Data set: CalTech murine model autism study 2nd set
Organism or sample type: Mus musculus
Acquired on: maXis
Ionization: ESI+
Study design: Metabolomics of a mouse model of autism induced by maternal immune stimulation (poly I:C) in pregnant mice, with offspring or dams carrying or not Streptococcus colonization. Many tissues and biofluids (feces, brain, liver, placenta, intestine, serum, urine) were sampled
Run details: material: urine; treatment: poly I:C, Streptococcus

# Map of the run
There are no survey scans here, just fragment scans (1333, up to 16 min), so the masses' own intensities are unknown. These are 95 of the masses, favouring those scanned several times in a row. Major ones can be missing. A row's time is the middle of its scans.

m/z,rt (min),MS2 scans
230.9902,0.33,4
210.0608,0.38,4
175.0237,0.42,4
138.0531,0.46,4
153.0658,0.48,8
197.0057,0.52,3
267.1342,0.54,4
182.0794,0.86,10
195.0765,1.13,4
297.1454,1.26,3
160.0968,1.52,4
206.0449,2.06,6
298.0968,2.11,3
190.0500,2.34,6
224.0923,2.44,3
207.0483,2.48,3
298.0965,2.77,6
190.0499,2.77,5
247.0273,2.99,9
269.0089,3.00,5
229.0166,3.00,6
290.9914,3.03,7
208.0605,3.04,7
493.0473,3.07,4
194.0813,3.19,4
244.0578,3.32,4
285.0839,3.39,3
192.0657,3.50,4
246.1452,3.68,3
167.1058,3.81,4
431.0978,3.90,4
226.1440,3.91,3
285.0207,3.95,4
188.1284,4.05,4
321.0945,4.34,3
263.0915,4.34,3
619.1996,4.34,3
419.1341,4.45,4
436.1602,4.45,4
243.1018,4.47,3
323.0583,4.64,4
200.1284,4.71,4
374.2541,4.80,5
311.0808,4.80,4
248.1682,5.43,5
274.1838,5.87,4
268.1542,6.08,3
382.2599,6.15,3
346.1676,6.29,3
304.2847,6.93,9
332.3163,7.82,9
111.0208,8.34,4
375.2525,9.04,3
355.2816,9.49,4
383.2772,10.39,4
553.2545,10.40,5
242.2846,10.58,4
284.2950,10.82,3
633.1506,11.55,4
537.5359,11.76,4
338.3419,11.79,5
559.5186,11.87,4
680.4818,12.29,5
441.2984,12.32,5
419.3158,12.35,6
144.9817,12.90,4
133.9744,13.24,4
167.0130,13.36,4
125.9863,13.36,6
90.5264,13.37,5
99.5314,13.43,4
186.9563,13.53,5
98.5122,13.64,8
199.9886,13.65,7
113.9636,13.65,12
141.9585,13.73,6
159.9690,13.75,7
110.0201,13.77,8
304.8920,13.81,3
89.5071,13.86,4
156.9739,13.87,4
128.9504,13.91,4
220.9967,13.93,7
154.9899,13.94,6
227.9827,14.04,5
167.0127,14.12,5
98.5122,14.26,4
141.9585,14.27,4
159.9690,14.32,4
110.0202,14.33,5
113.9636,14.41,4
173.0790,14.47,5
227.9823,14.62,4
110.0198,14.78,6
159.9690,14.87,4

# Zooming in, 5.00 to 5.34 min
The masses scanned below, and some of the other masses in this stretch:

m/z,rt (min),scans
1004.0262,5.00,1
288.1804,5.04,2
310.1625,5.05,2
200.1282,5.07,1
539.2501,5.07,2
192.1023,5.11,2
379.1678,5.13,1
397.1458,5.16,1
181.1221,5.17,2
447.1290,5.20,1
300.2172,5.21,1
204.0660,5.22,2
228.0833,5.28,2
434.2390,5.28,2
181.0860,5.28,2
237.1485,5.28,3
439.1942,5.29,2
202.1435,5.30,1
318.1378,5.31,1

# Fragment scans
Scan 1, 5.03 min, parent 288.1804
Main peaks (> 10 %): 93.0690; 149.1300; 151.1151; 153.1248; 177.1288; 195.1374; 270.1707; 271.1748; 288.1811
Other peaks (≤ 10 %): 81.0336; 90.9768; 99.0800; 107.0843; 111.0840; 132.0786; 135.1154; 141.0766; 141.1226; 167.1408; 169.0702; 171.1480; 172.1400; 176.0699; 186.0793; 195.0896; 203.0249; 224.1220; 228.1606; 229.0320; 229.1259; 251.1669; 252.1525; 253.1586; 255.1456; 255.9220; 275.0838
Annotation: Best ion formula, uncertain: C14H26NO5+. Confidence 0.57.
Annotated peaks:
  m/z 81.0336 C5H5O+
  m/z 93.0690 C7H9+ loss of C7H17NO5
  m/z 99.0800 C6H11O+ loss of C8H15NO4
  m/z 177.1288 C12H17O+
  m/z 195.1374 C12H19O2+ loss of C2H7NO3
  m/z 228.1606 C12H22NO3+ loss of C2H4O2
  m/z 270.1707 C14H24NO4+ loss of H2O
  m/z 288.1811 precursor

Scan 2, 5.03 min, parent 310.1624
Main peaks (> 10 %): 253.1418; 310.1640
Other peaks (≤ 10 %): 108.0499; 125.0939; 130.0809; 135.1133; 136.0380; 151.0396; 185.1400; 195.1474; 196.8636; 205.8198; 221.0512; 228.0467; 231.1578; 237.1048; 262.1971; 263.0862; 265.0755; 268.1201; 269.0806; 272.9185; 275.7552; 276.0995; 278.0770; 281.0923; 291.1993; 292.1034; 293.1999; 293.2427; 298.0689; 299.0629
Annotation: Best ion formula, uncertain: C14H25NNaO5+. Another ion of the same compound would help confirm this.

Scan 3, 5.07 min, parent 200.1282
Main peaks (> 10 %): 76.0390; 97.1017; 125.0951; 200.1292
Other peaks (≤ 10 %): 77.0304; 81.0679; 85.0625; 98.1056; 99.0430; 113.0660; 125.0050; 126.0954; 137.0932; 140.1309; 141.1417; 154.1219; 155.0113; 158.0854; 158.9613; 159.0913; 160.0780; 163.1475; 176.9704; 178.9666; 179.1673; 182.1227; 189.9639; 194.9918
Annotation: C10H18NO3+; most likely C10H17NO3 as [M+H]+. No structure assigned. Confidence 0.91. Likely class: Carboxylic acids and derivatives.
Annotated peaks:
  m/z 76.0390 C2H6NO2+ loss of C8H12O
  m/z 97.1017 C7H13+ loss of C3H5NO3
  m/z 99.0430 C5H7O2+ loss of C5H11NO
  m/z 125.0951 C8H13O+ loss of C2H5NO2
  m/z 200.1292 precursor

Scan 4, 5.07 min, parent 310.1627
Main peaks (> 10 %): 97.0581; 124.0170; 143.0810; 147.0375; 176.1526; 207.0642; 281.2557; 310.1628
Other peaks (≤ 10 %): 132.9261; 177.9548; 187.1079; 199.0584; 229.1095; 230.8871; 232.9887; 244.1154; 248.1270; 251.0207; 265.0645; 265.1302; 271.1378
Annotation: Composition C14H25NNaO5+; not identified further. Another ion of the same compound would help confirm this.

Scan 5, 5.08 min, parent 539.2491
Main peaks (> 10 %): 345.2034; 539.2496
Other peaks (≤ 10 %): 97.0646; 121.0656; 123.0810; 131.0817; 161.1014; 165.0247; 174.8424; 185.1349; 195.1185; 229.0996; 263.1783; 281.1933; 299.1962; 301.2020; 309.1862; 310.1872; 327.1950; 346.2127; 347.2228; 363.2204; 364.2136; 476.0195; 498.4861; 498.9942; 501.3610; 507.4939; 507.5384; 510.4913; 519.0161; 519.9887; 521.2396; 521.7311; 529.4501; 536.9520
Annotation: Best ion formula, uncertain: C27H39O11+. A better scan would help confirm this.

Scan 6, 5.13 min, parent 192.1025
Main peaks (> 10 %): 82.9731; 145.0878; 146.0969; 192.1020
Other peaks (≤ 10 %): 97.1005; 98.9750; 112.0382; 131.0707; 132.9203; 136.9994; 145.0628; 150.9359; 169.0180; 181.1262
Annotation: Composition C11H14NO2+; not identified further. Confidence 0.94.
Annotated peaks:
  m/z 145.0878 C10H11N+•
  m/z 146.0969 C10H12N+ loss of CH2O2
  m/z 192.1020 precursor

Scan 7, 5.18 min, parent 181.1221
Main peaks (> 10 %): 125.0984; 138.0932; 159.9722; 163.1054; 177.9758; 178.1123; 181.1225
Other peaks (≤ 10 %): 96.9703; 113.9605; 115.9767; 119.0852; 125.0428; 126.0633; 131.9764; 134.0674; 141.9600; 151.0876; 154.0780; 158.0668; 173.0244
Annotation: Best ion formula, uncertain: C11H17O2+. The call may need more than this one scan.

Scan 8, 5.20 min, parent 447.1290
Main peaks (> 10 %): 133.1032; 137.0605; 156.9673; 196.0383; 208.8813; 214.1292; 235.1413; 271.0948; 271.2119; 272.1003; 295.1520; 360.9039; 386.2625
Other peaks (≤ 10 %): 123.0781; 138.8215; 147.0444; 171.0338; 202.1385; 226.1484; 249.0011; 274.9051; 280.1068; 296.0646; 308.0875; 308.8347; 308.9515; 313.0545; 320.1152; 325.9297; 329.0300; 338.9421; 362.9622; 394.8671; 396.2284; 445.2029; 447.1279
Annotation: Best ion formula, uncertain: C22H23O10+.

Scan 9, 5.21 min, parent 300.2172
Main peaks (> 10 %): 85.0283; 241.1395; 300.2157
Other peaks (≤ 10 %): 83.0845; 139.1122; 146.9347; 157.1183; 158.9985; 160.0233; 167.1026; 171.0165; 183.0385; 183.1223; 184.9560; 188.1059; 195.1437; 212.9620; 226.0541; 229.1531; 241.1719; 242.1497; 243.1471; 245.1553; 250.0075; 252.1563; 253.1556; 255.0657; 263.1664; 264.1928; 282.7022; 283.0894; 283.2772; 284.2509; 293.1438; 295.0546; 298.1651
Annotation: Composition C16H30NO4+; not identified further.

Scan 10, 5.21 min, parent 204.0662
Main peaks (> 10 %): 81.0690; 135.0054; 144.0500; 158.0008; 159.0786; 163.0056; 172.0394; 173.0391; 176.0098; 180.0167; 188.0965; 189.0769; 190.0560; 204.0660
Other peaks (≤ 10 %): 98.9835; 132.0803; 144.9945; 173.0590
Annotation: Best ion formula, uncertain: C11H10NO3+.

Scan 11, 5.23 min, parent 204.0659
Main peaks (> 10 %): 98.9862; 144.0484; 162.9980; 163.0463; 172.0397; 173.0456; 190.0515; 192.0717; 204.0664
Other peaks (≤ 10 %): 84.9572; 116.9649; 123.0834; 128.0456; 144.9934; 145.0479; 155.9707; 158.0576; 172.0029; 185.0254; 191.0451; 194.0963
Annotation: Composition C11H10NO3+; not identified further.

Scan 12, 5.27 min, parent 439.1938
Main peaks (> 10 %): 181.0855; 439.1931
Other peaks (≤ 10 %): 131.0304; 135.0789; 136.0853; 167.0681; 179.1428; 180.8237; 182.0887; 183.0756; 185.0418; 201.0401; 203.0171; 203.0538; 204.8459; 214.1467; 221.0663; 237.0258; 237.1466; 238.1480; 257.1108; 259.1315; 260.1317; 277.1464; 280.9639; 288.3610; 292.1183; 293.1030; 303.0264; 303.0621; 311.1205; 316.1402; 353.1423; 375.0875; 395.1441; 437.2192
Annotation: Best ion formula, uncertain: C20H32NaO9+. A better scan would help confirm this. Confidence 0.80.
Annotated peaks:
  m/z 135.0789 C7H12NaO+
  m/z 167.0681 C7H12NaO3+
  m/z 179.1428 C12H19O+
  m/z 181.0855 C10H13O3+
  m/z 185.0418 C6H10NaO5+
  m/z 201.0401 C8H9O6+
  m/z 203.0171 C5H8NaO7+
  m/z 221.0663 C8H13O7+
  m/z 237.0258 C7H9O9+
  m/z 237.1466 C12H22NaO3+
  m/z 259.1315 C14H20NaO3+ loss of C6H12O6
  m/z 439.1931 precursor

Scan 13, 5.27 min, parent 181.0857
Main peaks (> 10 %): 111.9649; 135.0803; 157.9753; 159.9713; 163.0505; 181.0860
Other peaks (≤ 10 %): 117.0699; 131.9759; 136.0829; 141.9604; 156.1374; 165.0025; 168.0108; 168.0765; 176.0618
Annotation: C10H13O3+; most likely C10H12O3 as [M+H]+. No structure assigned.

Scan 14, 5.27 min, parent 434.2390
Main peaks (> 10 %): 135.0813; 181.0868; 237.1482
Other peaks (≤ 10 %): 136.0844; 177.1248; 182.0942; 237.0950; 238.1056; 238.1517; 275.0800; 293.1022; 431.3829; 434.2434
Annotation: C20H36NO9+; most likely C20H32O9 as [M+NH4]+. No structure assigned. Confidence 0.71.
Annotated peaks:
  m/z 135.0813 C9H11O+
  m/z 181.0868 C10H13O3+
  m/z 237.1482 C14H21O3+ loss of C6H15NO6
  m/z 434.2434 precursor

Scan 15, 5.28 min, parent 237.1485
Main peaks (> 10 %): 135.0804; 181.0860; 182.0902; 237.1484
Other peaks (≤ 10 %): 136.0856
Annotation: Composition C14H21O3+; not identified further. Confidence 1.00.
Annotated peaks:
  m/z 135.0804 C9H11O+ loss of C5H10O2
  m/z 181.0860 C10H13O3+ loss of C4H8
  m/z 237.1484 precursor

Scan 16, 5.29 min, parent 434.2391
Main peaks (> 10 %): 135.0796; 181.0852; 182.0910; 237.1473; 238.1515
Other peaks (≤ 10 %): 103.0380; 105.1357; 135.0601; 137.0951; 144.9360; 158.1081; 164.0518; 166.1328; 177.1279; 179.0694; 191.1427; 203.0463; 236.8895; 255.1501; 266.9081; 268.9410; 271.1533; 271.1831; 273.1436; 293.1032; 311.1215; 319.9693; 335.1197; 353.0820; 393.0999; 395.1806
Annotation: Best ion formula, uncertain: C20H36NO9+. Confidence 0.74.
Annotated peaks:
  m/z 135.0796 C9H11O+
  m/z 137.0951 C9H13O+
  m/z 177.1279 C12H17O+
  m/z 181.0852 C10H13O3+
  m/z 237.1473 C14H21O3+ loss of C6H15NO6

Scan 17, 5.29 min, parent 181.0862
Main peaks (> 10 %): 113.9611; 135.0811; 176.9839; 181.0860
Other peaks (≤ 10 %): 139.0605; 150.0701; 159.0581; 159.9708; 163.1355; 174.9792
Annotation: C10H13O3+; most likely C10H12O3 as [M+H]+. No structure assigned.

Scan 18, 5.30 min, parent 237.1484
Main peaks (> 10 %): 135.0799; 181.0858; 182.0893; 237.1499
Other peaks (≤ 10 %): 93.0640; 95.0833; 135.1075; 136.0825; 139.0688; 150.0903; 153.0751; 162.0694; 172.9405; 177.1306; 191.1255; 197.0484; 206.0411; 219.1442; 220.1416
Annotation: Best ion formula, uncertain: C14H21O3+. A better scan would help confirm this. Confidence 0.77.
Annotated peaks:
  m/z 135.0799 C9H11O+ loss of C5H10O2
  m/z 181.0858 C10H13O3+ loss of C4H8
  m/z 237.1499 precursor

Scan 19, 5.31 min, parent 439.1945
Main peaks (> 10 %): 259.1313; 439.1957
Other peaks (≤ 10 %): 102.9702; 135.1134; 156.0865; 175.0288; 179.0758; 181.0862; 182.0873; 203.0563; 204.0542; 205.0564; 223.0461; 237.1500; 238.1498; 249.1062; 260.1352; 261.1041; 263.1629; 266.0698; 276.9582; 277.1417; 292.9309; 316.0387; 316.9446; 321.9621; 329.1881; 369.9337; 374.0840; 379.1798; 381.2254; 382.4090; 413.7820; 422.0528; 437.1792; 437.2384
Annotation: Appears at about the same time as scan 14, and the two masses fit one molecule, C20H32O9, as [M+NH4]+ there and [M+Na]+ here. So this ion is probably C20H32NaO9+.

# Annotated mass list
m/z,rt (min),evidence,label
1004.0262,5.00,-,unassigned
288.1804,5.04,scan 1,tentatively C14H26NO5+
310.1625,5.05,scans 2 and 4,tentatively C14H25NNaO5+
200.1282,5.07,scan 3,probably C10H17NO3 [M+H]+
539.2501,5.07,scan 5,tentatively C27H39O11+
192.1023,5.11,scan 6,C11H14NO2+
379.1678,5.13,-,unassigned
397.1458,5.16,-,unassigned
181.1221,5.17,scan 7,tentatively C11H17O2+
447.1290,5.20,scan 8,tentatively C22H23O10+
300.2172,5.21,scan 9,probably C16H30NO4+
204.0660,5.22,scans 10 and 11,tentatively C11H10NO3+
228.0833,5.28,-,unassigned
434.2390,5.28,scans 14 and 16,probably C20H32O9 [M+NH4]+
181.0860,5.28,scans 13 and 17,probably C10H12O3 [M+H]+
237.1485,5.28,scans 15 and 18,C14H21O3+
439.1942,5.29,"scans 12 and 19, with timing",probably [M+Na]+ of the molecule that gives 434.2390 (C20H32O9)
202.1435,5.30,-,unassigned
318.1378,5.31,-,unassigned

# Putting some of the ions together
- At 5.28 min, 2 masses probably come from one molecule, C20H32O9: 434.2390 [M+NH4]+ and 439.1942 [M+Na]+.